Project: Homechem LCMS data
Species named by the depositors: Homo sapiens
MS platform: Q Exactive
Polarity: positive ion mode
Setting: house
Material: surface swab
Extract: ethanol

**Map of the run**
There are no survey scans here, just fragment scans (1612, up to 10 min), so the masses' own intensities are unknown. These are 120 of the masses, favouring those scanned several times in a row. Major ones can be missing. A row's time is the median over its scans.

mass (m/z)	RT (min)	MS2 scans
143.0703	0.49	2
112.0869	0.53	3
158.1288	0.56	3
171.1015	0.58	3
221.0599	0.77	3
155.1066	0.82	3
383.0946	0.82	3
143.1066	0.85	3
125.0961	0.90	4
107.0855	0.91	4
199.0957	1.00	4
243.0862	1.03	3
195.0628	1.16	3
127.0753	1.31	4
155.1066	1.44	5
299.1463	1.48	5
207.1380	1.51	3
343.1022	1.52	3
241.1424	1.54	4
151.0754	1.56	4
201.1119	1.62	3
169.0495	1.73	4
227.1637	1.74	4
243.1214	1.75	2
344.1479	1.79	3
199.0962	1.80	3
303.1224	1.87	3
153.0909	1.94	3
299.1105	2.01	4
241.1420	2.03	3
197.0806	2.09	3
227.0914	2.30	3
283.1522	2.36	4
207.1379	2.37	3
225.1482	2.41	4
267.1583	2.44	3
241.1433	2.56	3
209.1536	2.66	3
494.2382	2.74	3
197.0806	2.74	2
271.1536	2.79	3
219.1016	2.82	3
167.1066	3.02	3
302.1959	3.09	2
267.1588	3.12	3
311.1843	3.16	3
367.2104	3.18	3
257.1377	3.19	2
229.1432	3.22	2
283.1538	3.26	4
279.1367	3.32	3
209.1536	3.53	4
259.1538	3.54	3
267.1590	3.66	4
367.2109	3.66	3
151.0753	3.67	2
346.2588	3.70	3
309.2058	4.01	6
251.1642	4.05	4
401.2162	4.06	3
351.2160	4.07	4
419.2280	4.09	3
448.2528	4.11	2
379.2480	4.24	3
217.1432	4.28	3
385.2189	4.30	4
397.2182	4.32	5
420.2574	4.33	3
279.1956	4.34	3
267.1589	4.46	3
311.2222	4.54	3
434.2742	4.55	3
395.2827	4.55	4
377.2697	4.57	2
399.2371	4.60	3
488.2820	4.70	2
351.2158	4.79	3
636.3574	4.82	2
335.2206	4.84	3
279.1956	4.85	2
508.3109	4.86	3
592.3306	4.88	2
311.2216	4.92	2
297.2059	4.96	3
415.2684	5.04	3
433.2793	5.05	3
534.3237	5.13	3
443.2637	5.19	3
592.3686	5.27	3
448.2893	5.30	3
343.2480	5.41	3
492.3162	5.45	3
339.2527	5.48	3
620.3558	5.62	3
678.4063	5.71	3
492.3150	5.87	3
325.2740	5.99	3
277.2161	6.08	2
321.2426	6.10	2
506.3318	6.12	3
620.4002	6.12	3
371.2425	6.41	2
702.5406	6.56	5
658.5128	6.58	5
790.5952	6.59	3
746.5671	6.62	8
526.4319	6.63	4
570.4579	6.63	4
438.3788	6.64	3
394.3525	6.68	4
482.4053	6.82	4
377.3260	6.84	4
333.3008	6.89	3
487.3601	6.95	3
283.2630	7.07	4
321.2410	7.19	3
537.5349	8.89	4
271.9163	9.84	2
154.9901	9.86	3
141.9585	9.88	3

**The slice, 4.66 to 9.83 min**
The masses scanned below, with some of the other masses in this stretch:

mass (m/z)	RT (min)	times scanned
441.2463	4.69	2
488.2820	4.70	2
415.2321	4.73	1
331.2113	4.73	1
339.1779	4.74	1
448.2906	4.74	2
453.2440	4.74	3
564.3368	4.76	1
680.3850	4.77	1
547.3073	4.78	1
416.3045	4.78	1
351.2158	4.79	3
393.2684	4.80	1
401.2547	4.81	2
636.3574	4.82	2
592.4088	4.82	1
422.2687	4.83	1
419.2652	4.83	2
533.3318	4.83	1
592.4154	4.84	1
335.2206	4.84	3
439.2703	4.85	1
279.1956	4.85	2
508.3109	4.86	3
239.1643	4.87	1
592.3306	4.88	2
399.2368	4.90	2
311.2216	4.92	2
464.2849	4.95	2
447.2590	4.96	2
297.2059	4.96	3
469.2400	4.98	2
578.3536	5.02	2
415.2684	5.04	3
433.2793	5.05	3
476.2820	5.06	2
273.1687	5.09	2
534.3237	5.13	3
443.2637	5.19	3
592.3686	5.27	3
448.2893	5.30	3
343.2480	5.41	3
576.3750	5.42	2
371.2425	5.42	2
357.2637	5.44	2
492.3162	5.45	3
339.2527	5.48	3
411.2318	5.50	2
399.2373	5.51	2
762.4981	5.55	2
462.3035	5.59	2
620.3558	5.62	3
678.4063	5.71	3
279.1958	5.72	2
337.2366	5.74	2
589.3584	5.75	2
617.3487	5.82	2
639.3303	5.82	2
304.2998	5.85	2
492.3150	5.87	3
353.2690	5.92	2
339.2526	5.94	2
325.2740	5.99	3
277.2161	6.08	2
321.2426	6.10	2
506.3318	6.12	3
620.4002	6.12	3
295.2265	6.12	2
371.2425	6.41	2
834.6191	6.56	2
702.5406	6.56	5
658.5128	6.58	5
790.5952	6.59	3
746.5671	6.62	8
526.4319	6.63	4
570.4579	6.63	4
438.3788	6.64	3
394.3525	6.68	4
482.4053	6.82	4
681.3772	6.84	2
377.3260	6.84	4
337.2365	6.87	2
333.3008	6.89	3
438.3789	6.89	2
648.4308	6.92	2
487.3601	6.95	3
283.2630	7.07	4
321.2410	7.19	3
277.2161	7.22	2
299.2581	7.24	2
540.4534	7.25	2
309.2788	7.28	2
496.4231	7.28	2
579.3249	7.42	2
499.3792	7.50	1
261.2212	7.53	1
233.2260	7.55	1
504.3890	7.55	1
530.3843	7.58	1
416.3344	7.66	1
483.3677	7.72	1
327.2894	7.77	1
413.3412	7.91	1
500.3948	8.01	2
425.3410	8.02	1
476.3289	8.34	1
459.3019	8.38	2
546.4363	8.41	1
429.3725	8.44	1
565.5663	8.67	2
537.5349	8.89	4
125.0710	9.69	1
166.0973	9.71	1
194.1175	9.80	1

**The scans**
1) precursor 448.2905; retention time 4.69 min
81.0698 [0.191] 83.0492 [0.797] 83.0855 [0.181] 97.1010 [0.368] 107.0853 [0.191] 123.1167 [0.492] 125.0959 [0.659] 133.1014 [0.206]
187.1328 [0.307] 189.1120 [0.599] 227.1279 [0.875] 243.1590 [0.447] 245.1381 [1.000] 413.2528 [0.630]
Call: Ion formula probably C22H42NO8+.
Peak assignments: 81.0698: C6H9+; 83.0492: C5H7O+; 83.0855: C6H11+; 97.1010: C7H13+; 107.0853: C8H11+; 123.1167: C9H15+; 187.1328: C10H19O3+; 189.1120: C9H17O4+; 227.1279: C12H19O4+; 243.1590: C13H23O4+; 245.1381: C12H21O5+; 413.2528: C22H37O7+

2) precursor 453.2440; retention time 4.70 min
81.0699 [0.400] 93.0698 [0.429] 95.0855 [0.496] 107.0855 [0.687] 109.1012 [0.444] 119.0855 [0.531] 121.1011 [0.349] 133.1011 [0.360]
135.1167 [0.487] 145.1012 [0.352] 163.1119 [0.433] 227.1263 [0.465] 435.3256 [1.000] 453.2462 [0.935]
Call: The ion is C22H38NaO8+. Another ion of the same compound would help confirm this.
Peak assignments: 81.0699: C6H9+; 93.0698: C7H9+; 95.0855: C7H11+; 107.0855: C8H11+; 109.1012: C8H13+; 119.0855: C9H11+; 135.1167: C10H15+; 145.1012: C11H13+; 163.1119: C11H15O+; 453.2462: precursor

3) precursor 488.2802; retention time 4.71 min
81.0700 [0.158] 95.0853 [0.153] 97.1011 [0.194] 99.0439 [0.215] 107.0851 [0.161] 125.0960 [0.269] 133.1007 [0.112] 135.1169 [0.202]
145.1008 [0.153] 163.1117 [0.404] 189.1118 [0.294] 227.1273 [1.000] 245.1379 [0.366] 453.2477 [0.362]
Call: By mass alone: 163.1117 C11H15O+, 145.1008 C11H13+, 135.1169 C10H15+, 107.0851 C8H11+, 99.0439 C5H7O2+, 97.1011 C7H13+, 95.0853 C7H11+, 81.0700 C6H9+.

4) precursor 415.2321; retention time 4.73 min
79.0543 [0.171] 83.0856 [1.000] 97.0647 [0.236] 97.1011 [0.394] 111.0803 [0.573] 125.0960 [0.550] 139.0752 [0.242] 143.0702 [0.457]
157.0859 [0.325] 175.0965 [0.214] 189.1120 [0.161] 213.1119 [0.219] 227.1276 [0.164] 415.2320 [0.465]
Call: Ion formula probably C21H35O8+.
Peak assignments: 79.0543: C6H7+; 83.0856: C6H11+; 97.0647: C6H9O+; 97.1011: C7H13+; 111.0803: C7H11O+; 139.0752: C8H11O2+; 143.0702: C7H11O3+; 157.0859: C8H13O3+; 175.0965: C8H15O4+; 189.1120: C9H17O4+; 213.1119: C11H17O4+; 227.1276: C12H19O4+; 415.2320: precursor

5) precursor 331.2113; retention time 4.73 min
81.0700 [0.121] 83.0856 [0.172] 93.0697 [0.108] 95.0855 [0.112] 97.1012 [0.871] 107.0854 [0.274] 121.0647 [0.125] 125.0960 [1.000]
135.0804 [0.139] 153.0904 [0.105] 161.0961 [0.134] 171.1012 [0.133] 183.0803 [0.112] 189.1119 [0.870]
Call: Ion C17H31O6+, likely [M+H]+ of C17H30O6; structure open.
Peak assignments: 81.0700: C6H9+; 83.0856: C6H11+; 93.0697: C7H9+; 95.0855: C7H11+; 97.1012: C7H13+; 107.0854: C8H11+; 121.0647: C8H9O+; 153.0904: C9H13O2+; 161.0961: C11H13O+; 171.1012: C9H15O3+; 189.1119: C9H17O4+

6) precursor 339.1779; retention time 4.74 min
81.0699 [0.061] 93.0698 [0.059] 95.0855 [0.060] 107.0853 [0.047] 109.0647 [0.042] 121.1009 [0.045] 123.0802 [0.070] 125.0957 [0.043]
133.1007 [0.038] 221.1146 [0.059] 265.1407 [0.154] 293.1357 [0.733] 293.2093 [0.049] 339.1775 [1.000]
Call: Ion formula probably C16H28NaO6+. Another ion of the same compound would help confirm this.
Peak assignments: 81.0699: C6H9+; 93.0698: C7H9+; 95.0855: C7H11+; 107.0853: C8H11+; 109.0647: C7H9O+; 221.1146: C11H18NaO3+; 265.1407: C13H22NaO4+; 293.1357: C14H22NaO5+; 339.1775: precursor

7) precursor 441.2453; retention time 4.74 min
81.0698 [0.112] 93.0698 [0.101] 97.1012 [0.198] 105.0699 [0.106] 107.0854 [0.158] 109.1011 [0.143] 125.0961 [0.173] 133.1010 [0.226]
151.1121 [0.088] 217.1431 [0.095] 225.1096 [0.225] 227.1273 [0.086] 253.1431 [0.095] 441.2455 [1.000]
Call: Ranked ion formulas (unconfirmed): C21H38NaO8+, score 0.53. Top candidate: [M+Na]+ of C21H38O8. Assuming C21H38NaO8+: fragments: 253.1431 C14H21O4+, 227.1273 C12H19O4+, 225.1096 C10H18NaO4+, 217.1431 C11H21O4+, 151.1121 C10H15O+, 109.1011 C8H13+, 107.0854 C8H11+, 105.0699 C8H9+, 97.1012 C7H13+, 93.0698 C7H9+, 81.0698 C6H9+.

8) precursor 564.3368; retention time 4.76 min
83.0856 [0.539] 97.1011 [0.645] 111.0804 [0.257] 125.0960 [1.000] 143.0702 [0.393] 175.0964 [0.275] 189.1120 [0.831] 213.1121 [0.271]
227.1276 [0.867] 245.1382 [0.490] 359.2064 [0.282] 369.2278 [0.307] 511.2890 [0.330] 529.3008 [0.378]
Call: Ion formula probably C27H50NO11+.
Peak assignments: 83.0856: C6H11+; 97.1011: C7H13+; 111.0804: C7H11O+; 143.0702: C7H11O3+; 175.0964: C8H15O4+; 189.1120: C9H17O4+; 213.1121: C11H17O4+; 227.1276: C12H19O4+; 245.1382: C12H21O5+; 359.2064: C18H31O7+; 369.2278: C20H33O6+; 511.2890: C27H43O9+; 529.3008: C27H45O10+

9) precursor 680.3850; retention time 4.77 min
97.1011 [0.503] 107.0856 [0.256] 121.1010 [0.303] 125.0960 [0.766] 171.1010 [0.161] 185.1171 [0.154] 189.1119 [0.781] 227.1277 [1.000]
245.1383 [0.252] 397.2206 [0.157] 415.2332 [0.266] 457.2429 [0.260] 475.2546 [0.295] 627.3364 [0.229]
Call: Ion formula probably C32H58NO14+.
Peak assignments: 97.1011: C7H13+; 107.0856: C8H11+; 171.1010: C9H15O3+; 185.1171: C10H17O3+; 189.1119: C9H17O4+; 227.1277: C12H19O4+; 245.1383: C12H21O5+; 397.2206: C21H33O7+; 415.2332: C21H35O8+; 457.2429: C23H37O9+; 475.2546: C23H39O10+; 627.3364: C32H51O12+

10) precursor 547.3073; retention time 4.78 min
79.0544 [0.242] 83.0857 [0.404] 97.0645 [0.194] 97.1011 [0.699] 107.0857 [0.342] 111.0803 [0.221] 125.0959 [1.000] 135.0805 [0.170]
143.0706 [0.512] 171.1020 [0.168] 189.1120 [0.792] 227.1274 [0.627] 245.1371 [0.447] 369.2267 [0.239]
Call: Ranked ion formulas (unconfirmed): C31H47O6S+, score 0.18. By mass alone: 171.1020 C9H15O3+, 143.0706 C7H11O3+, 111.0803 C7H11O+, 107.0857 C8H11+, 97.1011 C7H13+, 97.0645 C6H9O+, 83.0857 C6H11+, 79.0544 C6H7+.

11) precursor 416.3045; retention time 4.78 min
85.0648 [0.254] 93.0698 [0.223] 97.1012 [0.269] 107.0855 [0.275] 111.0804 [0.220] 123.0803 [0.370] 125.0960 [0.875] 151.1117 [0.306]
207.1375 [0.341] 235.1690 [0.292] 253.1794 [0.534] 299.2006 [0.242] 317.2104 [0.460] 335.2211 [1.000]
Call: By mass alone: 151.1117 C10H15O+, 111.0804 C7H11O+, 107.0855 C8H11+, 97.1012 C7H13+, 93.0698 C7H9+, 85.0648 C5H9O+.

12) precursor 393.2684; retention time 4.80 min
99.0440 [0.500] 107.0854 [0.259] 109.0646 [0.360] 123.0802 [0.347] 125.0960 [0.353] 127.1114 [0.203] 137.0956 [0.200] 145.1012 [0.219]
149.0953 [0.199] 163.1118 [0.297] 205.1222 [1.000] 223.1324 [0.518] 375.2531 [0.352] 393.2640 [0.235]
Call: By mass alone: 163.1118 C11H15O+, 145.1012 C11H13+, 127.1114 C8H15O+, 109.0646 C7H9O+, 107.0854 C8H11+, 99.0440 C5H7O2+.

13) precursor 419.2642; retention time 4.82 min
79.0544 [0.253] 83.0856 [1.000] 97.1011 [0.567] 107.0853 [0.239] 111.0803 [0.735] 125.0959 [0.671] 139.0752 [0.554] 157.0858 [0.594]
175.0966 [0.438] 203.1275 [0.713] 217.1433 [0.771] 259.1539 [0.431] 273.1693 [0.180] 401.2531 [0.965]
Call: Ion formula probably C21H39O8+.
Peak assignments: 79.0544: C6H7+; 83.0856: C6H11+; 97.1011: C7H13+; 107.0853: C8H11+; 111.0803: C7H11O+; 139.0752: C8H11O2+; 157.0858: C8H13O3+; 175.0966: C8H15O4+; 203.1275: C10H19O4+; 217.1433: C11H21O4+; 259.1539: C13H23O5+; 273.1693: C14H25O5+; 401.2531: C21H37O7+

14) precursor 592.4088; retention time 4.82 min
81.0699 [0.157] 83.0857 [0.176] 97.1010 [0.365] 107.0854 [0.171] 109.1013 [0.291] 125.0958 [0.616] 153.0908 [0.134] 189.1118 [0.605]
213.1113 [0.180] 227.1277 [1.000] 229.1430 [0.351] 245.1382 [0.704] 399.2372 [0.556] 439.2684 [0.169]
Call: By mass alone: 109.1013 C8H13+, 107.0854 C8H11+, 97.1010 C7H13+, 83.0857 C6H11+, 81.0699 C6H9+.

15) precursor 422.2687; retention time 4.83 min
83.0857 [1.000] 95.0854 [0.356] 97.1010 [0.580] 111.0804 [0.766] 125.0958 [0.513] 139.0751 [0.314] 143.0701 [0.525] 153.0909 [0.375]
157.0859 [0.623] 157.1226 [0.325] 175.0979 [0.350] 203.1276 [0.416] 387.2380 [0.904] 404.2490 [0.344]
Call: By mass alone: 157.1226 C9H17O2+, 157.0859 C8H13O3+, 143.0701 C7H11O3+, 111.0804 C7H11O+, 97.1010 C7H13+, 95.0854 C7H11+, 83.0857 C6H11+.

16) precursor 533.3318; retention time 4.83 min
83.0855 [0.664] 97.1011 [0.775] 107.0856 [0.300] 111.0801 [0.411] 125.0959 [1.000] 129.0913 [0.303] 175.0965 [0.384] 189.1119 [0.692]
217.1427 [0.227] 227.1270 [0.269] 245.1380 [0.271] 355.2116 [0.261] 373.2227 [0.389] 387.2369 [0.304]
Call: Ion formula probably C27H49O10+.
Peak assignments: 83.0855: C6H11+; 97.1011: C7H13+; 107.0856: C8H11+; 111.0801: C7H11O+; 129.0913: C7H13O2+; 175.0965: C8H15O4+; 189.1119: C9H17O4+; 217.1427: C11H21O4+; 227.1270: C12H19O4+; 245.1380: C12H21O5+; 355.2116: C19H31O6+; 373.2227: C19H33O7+; 387.2369: C20H35O7+

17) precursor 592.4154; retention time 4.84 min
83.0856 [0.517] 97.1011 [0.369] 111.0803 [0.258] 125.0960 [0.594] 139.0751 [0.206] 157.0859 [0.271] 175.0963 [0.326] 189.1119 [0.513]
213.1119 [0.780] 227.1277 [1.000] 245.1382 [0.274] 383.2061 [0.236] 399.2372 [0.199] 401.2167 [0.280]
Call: By mass alone: 157.0859 C8H13O3+, 111.0803 C7H11O+, 97.1011 C7H13+, 83.0856 C6H11+.

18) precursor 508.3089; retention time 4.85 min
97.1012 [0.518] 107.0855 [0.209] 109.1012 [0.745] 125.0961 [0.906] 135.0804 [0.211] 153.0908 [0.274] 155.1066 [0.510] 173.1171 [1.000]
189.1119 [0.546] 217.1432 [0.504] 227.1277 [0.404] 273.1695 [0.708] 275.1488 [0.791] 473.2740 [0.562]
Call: Ion C24H46NO10+, likely [M+NH4]+ of C24H42O10; structure open.
Peak assignments: 97.1012: C7H13+; 107.0855: C8H11+; 109.1012: C8H13+; 153.0908: C9H13O2+; 155.1066: C9H15O2+; 173.1171: C9H17O3+; 189.1119: C9H17O4+; 217.1432: C11H21O4+; 227.1277: C12H19O4+; 273.1695: C14H25O5+; 275.1488: C13H23O6+; 473.2740: C24H41O9+

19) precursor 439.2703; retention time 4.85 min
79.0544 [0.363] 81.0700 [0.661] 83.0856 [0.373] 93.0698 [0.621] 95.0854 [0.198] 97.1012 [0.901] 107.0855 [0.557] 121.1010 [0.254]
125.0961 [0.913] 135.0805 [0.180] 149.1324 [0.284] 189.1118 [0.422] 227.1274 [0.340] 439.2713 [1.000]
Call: Ion formula probably C24H39O7+.
Peak assignments: 79.0544: C6H7+; 81.0700: C6H9+; 83.0856: C6H11+; 93.0698: C7H9+; 95.0854: C7H11+; 97.1012: C7H13+; 107.0855: C8H11+; 149.1324: C11H17+; 189.1118: C9H17O4+; 227.1274: C12H19O4+; 439.2713: precursor

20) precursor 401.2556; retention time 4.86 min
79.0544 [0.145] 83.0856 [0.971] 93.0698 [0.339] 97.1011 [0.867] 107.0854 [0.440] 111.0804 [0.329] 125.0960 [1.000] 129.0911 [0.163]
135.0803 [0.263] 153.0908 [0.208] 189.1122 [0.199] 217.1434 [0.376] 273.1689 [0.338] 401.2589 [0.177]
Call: Ranked ion formulas (unconfirmed): C20H38N2O4P+, score 0.15. By mass alone: 129.0911 C7H13O2+, 111.0804 C7H11O+, 107.0854 C8H11+, 97.1011 C7H13+, 93.0698 C7H9+, 83.0856 C6H11+, 79.0544 C6H7+.

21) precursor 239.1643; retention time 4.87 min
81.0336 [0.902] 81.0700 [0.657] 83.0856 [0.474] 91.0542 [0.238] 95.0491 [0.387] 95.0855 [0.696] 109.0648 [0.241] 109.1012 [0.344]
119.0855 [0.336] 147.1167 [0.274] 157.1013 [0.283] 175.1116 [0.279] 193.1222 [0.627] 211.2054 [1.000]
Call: Ion C14H23O3+, likely [M+H]+ of C14H22O3; structure open.
Peak assignments: 81.0336: C5H5O+; 81.0700: C6H9+; 83.0856: C6H11+; 91.0542: C7H7+; 95.0491: C6H7O+; 95.0855: C7H11+; 109.0648: C7H9O+; 109.1012: C8H13+; 119.0855: C9H11+; 147.1167: C11H15+; 157.1013: C12H13+; 175.1116: C12H15O+; 193.1222: C12H17O2+
Structure candidates for C14H22O3 [M+H]+, most likely first: CCOC(=O)CCCCCCCc1ccco1 (in silico) (0.13); ethyl 7-(2-oxocyclopent-3-en-1-yl)heptanoate, CCOC(=O)CCCCCCC1CC=CC1=O (0.03); none of these (0.84)

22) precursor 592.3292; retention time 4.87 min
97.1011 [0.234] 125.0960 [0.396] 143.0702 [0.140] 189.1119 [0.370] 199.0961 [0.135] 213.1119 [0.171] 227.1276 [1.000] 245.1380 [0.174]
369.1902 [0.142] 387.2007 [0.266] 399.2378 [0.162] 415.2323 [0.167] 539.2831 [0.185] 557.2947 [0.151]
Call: Ion formula probably C28H50NO12+.
Peak assignments: 97.1011: C7H13+; 143.0702: C7H11O3+; 189.1119: C9H17O4+; 199.0961: C10H15O4+; 213.1119: C11H17O4+; 227.1276: C12H19O4+; 245.1380: C12H21O5+; 369.1902: C19H29O7+; 387.2007: C19H31O8+; 399.2378: C21H35O7+; 415.2323: C21H35O8+; 539.2831: C28H43O10+; 557.2947: C28H45O11+

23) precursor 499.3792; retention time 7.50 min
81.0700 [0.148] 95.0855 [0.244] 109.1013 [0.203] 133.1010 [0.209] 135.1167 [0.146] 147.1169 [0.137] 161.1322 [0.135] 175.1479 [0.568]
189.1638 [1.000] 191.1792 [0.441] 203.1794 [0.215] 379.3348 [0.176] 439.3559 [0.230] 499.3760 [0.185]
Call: The ion is C32H51O4+. Class: Prenol lipids.
Peak assignments: 81.0700: C6H9+; 95.0855: C7H11+; 109.1013: C8H13+; 135.1167: C10H15+; 147.1169: C11H15+; 161.1322: C12H17+; 175.1479: C13H19+; 189.1638: C14H21+; 191.1792: C14H23+; 203.1794: C15H23+; 379.3348: C28H43+; 439.3559: C30H47O2+; 499.3760: precursor

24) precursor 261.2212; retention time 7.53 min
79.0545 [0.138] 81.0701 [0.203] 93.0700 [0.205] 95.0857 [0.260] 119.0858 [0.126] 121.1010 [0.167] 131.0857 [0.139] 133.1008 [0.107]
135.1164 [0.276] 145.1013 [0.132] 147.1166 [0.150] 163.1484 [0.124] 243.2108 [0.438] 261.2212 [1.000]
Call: The ion is C18H29O+.
Peak assignments: 79.0545: C6H7+; 81.0701: C6H9+; 93.0700: C7H9+; 95.0857: C7H11+; 119.0858: C9H11+; 131.0857: C10H11+; 135.1164: C10H15+; 145.1013: C11H13+; 147.1166: C11H15+; 163.1484: C12H19+; 243.2108: C18H27+; 261.2212: precursor

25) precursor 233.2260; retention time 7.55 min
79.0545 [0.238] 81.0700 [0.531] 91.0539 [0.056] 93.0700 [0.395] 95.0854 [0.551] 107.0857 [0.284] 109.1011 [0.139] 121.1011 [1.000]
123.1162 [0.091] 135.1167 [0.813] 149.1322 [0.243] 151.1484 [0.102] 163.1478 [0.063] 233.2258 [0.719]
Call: The ion is C17H29+.
Peak assignments: 79.0545: C6H7+; 81.0700: C6H9+; 91.0539: C7H7+; 93.0700: C7H9+; 95.0854: C7H11+; 107.0857: C8H11+; 109.1011: C8H13+; 123.1162: C9H15+; 135.1167: C10H15+; 149.1322: C11H17+; 151.1484: C11H19+; 163.1478: C12H19+; 233.2258: precursor

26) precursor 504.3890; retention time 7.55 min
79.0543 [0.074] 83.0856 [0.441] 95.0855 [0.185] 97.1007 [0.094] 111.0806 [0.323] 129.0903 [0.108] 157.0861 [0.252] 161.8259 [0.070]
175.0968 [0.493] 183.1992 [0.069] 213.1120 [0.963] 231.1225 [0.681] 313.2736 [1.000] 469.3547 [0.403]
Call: Ion C27H54NO7+, likely [M+NH4]+ of C27H50O7; structure open. Class: Glycerolipids.
Peak assignments: 79.0543: C6H7+; 83.0856: C6H11+; 95.0855: C7H11+; 97.1007: C7H13+; 111.0806: C7H11O+; 129.0903: C7H13O2+; 157.0861: C8H13O3+; 175.0968: C8H15O4+; 213.1120: C11H17O4+; 231.1225: C11H19O5+; 313.2736: C19H37O3+

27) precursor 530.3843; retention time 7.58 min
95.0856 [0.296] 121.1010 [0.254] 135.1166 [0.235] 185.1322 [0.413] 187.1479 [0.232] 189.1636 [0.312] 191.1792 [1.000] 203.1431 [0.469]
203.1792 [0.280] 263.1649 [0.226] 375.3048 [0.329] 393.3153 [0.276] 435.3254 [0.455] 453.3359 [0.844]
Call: Ion C32H52NO5+, likely [M+NH4]+ of C32H48O5; structure open.
Peak assignments: 95.0856: C7H11+; 135.1166: C10H15+; 185.1322: C14H17+; 187.1479: C14H19+; 189.1636: C14H21+; 191.1792: C14H23+; 203.1431: C14H19O+; 203.1792: C15H23+; 263.1649: C16H23O3+; 393.3153: C28H41O+; 435.3254: C30H43O2+; 453.3359: C30H45O3+

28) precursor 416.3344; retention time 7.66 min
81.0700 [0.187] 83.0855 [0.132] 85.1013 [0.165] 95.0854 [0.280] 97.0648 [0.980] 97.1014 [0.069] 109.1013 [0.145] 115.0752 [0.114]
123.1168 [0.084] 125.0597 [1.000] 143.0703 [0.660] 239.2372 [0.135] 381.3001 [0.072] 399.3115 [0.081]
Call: Ion C23H46NO5+, likely [M+NH4]+ of C23H42O5; structure open. Class: Fatty Acyls.
Peak assignments: 81.0700: C6H9+; 83.0855: C6H11+; 85.1013: C6H13+; 95.0854: C7H11+; 97.0648: C6H9O+; 97.1014: C7H13+; 109.1013: C8H13+; 115.0752: C6H11O2+; 123.1168: C9H15+; 125.0597: C7H9O2+; 143.0703: C7H11O3+; 239.2372: C16H31O+; 381.3001: C23H41O4+; 399.3115: C23H43O5+

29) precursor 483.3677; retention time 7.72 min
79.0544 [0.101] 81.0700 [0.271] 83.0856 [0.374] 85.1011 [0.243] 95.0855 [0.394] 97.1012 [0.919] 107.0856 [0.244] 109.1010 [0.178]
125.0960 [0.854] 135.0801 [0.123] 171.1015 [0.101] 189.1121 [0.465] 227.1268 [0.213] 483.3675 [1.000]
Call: Ion formula probably C28H51O6+. Another ion of the same compound would help confirm this.
Peak assignments: 79.0544: C6H7+; 81.0700: C6H9+; 83.0856: C6H11+; 85.1011: C6H13+; 95.0855: C7H11+; 97.1012: C7H13+; 107.0856: C8H11+; 109.1010: C8H13+; 171.1015: C9H15O3+; 189.1121: C9H17O4+; 227.1268: C12H19O4+; 483.3675: precursor

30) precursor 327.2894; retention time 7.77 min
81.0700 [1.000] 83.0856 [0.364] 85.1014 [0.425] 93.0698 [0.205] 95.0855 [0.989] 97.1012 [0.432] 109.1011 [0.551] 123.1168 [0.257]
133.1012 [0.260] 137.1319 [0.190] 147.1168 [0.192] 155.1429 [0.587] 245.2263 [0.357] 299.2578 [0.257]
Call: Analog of FA 18:2 ethyl ester; mass difference +18.0106, +H2O. That gives C20H39O3+. Most simply water added: a hydrated form, or a less dehydrated ion of the same compound, position undetermined. The scaffold is a hypothesis.
Peak assignments: 81.0700: C6H9+; 83.0856: C6H11+; 85.1014: C6H13+; 93.0698: C7H9+; 95.0855: C7H11+; 97.1012: C7H13+; 109.1011: C8H13+; 123.1168: C9H15+; 137.1319: C10H17+; 147.1168: C11H15+; 155.1429: C10H19O+; 245.2263: C18H29+

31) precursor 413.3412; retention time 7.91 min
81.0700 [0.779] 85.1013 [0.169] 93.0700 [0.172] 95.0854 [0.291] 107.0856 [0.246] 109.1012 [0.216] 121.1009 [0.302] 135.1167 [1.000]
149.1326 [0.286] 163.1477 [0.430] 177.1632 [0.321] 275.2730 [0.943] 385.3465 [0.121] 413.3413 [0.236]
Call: The ion is C28H45O2+.
Peak assignments: 81.0700: C6H9+; 85.1013: C6H13+; 93.0700: C7H9+; 95.0854: C7H11+; 107.0856: C8H11+; 109.1012: C8H13+; 135.1167: C10H15+; 149.1326: C11H17+; 163.1477: C12H19+; 177.1632: C13H21+; 275.2730: C20H35+; 385.3465: C27H45O+; 413.3413: precursor

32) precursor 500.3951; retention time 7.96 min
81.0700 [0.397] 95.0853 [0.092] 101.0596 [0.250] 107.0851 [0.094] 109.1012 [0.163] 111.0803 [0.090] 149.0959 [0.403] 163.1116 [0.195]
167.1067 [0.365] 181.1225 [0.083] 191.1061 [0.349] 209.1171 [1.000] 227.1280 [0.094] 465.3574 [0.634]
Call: Ion C28H54NO6+, likely [M+NH4]+ of C28H50O6; structure open.
Peak assignments: 81.0700: C6H9+; 95.0853: C7H11+; 101.0596: C5H9O2+; 107.0851: C8H11+; 109.1012: C8H13+; 111.0803: C7H11O+; 149.0959: C10H13O+; 163.1116: C11H15O+; 167.1067: C10H15O2+; 181.1225: C11H17O2+; 191.1061: C12H15O2+; 209.1171: C12H17O3+; 227.1280: C12H19O4+; 465.3574: C28H49O5+

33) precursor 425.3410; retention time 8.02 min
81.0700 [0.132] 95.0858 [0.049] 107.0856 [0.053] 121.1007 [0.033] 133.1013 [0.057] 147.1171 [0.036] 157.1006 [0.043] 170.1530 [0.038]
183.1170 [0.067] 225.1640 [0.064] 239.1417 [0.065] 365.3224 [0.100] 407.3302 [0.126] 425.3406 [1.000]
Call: The ion is C29H45O2+. Class: Steroids and steroid derivatives.
Peak assignments: 81.0700: C6H9+; 95.0858: C7H11+; 107.0856: C8H11+; 147.1171: C11H15+; 157.1006: C12H13+; 183.1170: C14H15+; 225.1640: C17H21+; 407.3302: C29H43O+; 425.3406: precursor
Structure candidates for C29H44O2 [M+H]+, most likely first: CC(=O)OC1CCC2(C)C3=CCC4(C)C(=CCC4C(C)CCCC(C)C)C3=CCC2C1 (0.20); CC(C)CCCC(C)C1CCC2C3CC=C4C5(CC5)C(=O)CCC4(C)C3CC(=O)C12C (0.09); C=C1C(O)CC(=CC=C2CCCC3(C)C2CCC3C(C)CCC=C2CCCC2)CC1O (0.03); none of these (0.68)

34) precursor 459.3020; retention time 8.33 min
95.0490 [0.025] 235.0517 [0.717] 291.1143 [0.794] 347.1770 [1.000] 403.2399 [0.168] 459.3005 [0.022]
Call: Ion C28H44O3P+, likely [M+H]+ of C28H43O3P; structure open. Class: Benzene and substituted derivatives.
Peak assignments: 235.0517: C12H12O3P+; 291.1143: C16H20O3P+; 347.1770: C20H28O3P+; 403.2399: C24H36O3P+; 459.3005: precursor
Structure candidates for C28H43O3P [M+H]+, most likely first: bis(2,4-ditert-butylphenyl) hydrogen phosphite, CC(C)(C)c1ccc(OP(O)Oc2ccc(C(C)(C)C)cc2C(C)(C)C)c(C(C)(C)C)c1 (0.49); bis(3,5-ditert-butylphenyl) hydrogen phosphite, CC(C)(C)c1cc(OP(O)Oc2cc(C(C)(C)C)cc(C(C)(C)C)c2)cc(C(C)(C)C)c1 (0.03); bis(3,4-ditert-butylphenyl) hydrogen phosphite, CC(C)(C)c1ccc(OP(O)Oc2ccc(C(C)(C)C)c(C(C)(C)C)c2)cc1C(C)(C)C (0.03); none of these (0.45)

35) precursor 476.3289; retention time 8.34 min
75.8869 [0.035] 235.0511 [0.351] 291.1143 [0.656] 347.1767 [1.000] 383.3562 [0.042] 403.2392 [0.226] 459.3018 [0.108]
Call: Comes out with scan 34, and together they fit one molecule, C28H43O3P, as [M+H]+ there and [M+NH4]+ here. [M+NH4]+ of C28H43O3P; best candidate, uncertain: bis(2,4-ditert-butylphenyl) hydrogen phosphite, CC(C)(C)c1ccc(OP(O)Oc2ccc(C(C)(C)C)cc2C(C)(C)C)c(C(C)(C)C)c1. Class: Benzene and substituted derivatives.
Peak assignments: 235.0511: C12H12O3P+; 291.1143: C16H20O3P+; 347.1767: C20H28O3P+; 403.2392: C24H36O3P+; 459.3018: C28H44O3P+
Structure candidates for C28H43O3P [M+NH4]+, most likely first: bis(2,4-ditert-butylphenyl) hydrogen phosphite, CC(C)(C)c1ccc(OP(O)Oc2ccc(C(C)(C)C)cc2C(C)(C)C)c(C(C)(C)C)c1 (0.57); none of these (0.43)

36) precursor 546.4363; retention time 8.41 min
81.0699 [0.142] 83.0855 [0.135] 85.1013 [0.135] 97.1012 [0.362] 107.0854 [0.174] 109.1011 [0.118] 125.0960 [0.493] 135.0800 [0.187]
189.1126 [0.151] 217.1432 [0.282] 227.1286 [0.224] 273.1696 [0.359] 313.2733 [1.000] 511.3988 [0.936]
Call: Ion C30H60NO7+, likely [M+NH4]+ of C30H56O7; structure open. Class: Glycerolipids.
Peak assignments: 81.0699: C6H9+; 83.0855: C6H11+; 85.1013: C6H13+; 97.1012: C7H13+; 107.0854: C8H11+; 109.1011: C8H13+; 189.1126: C9H17O4+; 217.1432: C11H21O4+; 227.1286: C12H19O4+; 273.1696: C14H25O5+; 313.2733: C19H37O3+; 511.3988: C30H55O6+
Structure candidates for C30H56O7 [M+NH4]+, most likely first: CCCCCCCCCCCCCCCC(=O)OCC(CO)OC(=O)CCCCCCCC(=O)OCC (in silico) (0.06); CCCCCCCCCCCCCCCC(=O)OC(CO)COC(=O)CCCCCCCC(=O)OCC (in silico) (0.06); CCCCCCCCCCCCCCCC(=O)OCC(O)COC(=O)CCCCCCCC(=O)OCC (in silico) (0.04); none of these (0.84)

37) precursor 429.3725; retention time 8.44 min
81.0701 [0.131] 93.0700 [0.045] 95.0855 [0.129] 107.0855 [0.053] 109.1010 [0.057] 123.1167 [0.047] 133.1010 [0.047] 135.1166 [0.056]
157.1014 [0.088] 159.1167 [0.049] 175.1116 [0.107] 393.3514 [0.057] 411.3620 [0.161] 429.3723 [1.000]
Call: Ion C29H49O2+, likely [M+H]+ of C29H48O2; structure open. Class: Steroids and steroid derivatives.
Peak assignments: 81.0701: C6H9+; 93.0700: C7H9+; 95.0855: C7H11+; 107.0855: C8H11+; 109.1010: C8H13+; 123.1167: C9H15+; 135.1166: C10H15+; 157.1014: C12H13+; 159.1167: C12H15+; 175.1116: C12H15O+; 393.3514: C29H45+; 411.3620: C29H47O+; 429.3723: precursor
Structure candidates for C29H48O2 [M+H]+, most likely first: CCC(CCC(C)C1CCC2C3C(=O)C=C4CC(O)CCC4(C)C3CCC12C)C(C)C (0.24); 6alpha-hydroxystigmast-4-en-3-one, CCC(CCC(C)C1CCC2C3CC(O)C4=CC(=O)CCC4(C)C3CCC12C)C(C)C (0.10); CCC(CCC(C)C1CCC2C3C(C=O)=C4CC(O)CCC4(C)C3CCC12C)C(C)C (0.05); none of these (0.61)

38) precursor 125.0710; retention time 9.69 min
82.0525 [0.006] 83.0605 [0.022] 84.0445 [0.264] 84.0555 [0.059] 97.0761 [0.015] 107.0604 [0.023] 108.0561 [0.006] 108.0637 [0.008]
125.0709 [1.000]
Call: The ion is C6H9N2O+. Class: Diazines.
Peak assignments: 83.0605: C4H7N2+; 84.0445: C4H6NO+; 97.0761: C5H9N2+; 107.0604: C6H7N2+; 125.0709: precursor

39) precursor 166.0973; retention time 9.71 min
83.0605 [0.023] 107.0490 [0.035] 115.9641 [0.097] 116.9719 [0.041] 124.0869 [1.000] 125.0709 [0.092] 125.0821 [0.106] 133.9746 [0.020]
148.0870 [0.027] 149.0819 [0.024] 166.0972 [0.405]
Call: Ion C8H12N3O+, likely [M+H]+ of C8H11N3O; structure open. Class: Organonitrogen compounds.
Peak assignments: 124.0869: C6H10N3+; 125.0709: C6H9N2O+; 166.0972: precursor
Structure candidates for C8H11N3O [M+H]+, most likely first: N-(4,6-dimethylpyrimidin-2-yl)acetamide, CC(=O)Nc1nc(C)cc(C)n1 (0.05); N-(2,5-dimethylpyrimidin-4-yl)acetamide, CC(=O)Nc1nc(C)ncc1C (in silico) (0.05); none of these (0.90)

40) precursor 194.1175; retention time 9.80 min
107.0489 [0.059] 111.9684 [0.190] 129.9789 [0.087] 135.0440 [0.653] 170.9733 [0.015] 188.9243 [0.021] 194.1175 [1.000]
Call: The ion is C11H16NO2+.
Peak assignments: 107.0489: C7H7O+; 135.0440: C8H7O2+; 194.1175: precursor
Structure candidates for C11H16NO2 [M]+, most likely first: (4-carboxyphenyl)methyl-trimethylazanium, C[N+](C)(C)Cc1ccc(C(=O)O)cc1 (0.32); none of these (0.68)

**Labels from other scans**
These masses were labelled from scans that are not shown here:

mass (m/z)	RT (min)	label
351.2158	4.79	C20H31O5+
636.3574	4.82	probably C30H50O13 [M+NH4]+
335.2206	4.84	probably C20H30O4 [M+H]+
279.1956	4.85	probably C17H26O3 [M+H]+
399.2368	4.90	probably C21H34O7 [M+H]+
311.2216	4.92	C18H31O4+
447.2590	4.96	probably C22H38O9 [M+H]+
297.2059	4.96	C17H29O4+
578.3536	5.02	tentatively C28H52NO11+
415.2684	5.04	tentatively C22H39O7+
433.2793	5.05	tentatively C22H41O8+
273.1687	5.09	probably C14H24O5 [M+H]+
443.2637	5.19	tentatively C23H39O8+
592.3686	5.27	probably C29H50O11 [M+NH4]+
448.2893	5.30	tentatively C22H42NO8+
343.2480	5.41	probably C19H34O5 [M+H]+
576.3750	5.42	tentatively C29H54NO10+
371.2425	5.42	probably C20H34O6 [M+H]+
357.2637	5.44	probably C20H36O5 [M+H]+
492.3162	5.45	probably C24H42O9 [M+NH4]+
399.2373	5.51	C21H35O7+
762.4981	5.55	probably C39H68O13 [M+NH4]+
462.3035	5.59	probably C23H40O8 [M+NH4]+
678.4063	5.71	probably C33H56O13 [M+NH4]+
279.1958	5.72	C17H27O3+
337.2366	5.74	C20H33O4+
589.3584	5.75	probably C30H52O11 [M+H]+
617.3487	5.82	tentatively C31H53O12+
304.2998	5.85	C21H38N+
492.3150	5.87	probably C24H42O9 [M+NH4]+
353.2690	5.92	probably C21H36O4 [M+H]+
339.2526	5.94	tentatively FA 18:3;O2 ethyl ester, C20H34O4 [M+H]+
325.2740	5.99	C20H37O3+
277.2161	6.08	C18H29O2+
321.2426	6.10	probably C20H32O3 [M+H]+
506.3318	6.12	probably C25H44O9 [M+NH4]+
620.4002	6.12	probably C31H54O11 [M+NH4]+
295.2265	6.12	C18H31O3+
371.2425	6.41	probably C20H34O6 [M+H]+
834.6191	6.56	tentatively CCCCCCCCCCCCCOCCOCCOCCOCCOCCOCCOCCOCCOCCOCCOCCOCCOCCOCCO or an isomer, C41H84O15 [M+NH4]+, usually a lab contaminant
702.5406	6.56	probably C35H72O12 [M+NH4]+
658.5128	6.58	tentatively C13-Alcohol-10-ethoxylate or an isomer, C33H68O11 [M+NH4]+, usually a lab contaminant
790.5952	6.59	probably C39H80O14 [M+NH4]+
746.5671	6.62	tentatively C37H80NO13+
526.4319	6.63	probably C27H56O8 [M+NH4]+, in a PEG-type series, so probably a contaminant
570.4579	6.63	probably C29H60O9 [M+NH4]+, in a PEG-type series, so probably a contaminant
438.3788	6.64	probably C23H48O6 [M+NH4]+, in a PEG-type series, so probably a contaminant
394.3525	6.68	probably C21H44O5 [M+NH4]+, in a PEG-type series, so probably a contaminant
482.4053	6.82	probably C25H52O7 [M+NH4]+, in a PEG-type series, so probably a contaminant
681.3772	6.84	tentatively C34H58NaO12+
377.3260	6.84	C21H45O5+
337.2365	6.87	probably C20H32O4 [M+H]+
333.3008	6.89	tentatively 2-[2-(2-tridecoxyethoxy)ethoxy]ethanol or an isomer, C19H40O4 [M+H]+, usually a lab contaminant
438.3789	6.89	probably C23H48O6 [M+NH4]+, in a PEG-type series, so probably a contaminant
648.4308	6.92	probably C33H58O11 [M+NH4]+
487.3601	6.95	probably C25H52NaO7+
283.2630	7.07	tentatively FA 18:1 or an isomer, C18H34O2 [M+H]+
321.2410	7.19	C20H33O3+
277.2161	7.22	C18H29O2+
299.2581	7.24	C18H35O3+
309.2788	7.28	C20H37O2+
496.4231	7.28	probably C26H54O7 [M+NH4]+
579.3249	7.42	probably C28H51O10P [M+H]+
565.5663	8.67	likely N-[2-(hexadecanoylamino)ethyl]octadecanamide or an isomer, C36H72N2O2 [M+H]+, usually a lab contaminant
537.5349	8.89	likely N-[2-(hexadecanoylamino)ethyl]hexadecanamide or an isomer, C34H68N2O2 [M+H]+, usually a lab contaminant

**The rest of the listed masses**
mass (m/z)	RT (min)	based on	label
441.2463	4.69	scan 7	unassigned
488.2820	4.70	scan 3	unassigned
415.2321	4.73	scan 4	tentatively C21H35O8+
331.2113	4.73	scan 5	probably C17H30O6 [M+H]+
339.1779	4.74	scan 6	tentatively C16H28NaO6+
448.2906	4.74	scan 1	tentatively C22H42NO8+
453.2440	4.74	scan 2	probably C22H38NaO8+
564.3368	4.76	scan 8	tentatively C27H50NO11+
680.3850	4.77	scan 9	tentatively C32H58NO14+
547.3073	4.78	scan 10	unassigned
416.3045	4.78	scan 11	unassigned
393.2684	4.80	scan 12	unassigned
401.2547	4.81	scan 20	unassigned
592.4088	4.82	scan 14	unassigned
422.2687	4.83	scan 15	unassigned
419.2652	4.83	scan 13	tentatively C21H39O8+
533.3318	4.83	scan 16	tentatively C27H49O10+
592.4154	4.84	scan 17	unassigned
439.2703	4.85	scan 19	tentatively C24H39O7+
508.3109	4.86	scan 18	probably C24H42O10 [M+NH4]+
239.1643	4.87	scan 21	probably C14H22O3 [M+H]+
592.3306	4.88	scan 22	tentatively C28H50NO12+
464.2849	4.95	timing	probably [M+NH4]+ of the molecule that gives 447.2590 (C22H38O9)
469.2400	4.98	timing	probably [M+Na]+ of the molecule that gives 447.2590 (C22H38O9)
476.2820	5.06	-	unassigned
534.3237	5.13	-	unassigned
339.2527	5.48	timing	probably [M+H-H2O]+ of the molecule that gives 357.2637 (C20H36O5)
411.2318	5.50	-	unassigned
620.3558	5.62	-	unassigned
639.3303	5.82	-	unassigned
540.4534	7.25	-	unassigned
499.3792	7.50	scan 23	C32H51O4+
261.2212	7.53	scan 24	C18H29O+
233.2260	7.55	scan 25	C17H29+
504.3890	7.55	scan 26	probably C27H50O7 [M+NH4]+
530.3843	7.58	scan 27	probably C32H48O5 [M+NH4]+
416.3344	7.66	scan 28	probably C23H42O5 [M+NH4]+
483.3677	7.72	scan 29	tentatively C28H51O6+
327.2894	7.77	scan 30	C20H39O3+
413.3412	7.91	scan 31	C28H45O2+
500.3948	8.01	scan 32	probably C28H50O6 [M+NH4]+
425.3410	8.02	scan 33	C29H45O2+
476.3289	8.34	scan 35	tentatively bis(2,4-ditert-butylphenyl) hydrogen phosphite, C28H43O3P [M+NH4]+, usually a lab contaminant
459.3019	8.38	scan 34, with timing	probably [M+H]+ of the molecule that gives 476.3289 (C28H43O3P), usually a lab contaminant
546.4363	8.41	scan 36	probably C30H56O7 [M+NH4]+
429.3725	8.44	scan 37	probably C29H48O2 [M+H]+
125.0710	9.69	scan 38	C6H9N2O+
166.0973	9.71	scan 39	probably C8H11N3O [M+H]+
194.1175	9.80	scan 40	C11H16NO2+

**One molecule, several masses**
- At 4.96 min, 3 masses probably come from one molecule, C22H38O9: 447.2590 [M+H]+, 469.2400 [M+Na]+ and 464.2849 [M+NH4]+.
- At 5.44 min, 2 masses probably come from one molecule, C20H36O5: 357.2637 [M+H]+ and 339.2527 [M+H-H2O]+.
- At 8.34 min, 2 masses probably come from one molecule, tentatively bis(2,4-ditert-butylphenyl) hydrogen phosphite (C28H43O3P), usually a lab contaminant: 476.3289 [M+NH4]+ and 459.3019 [M+H]+.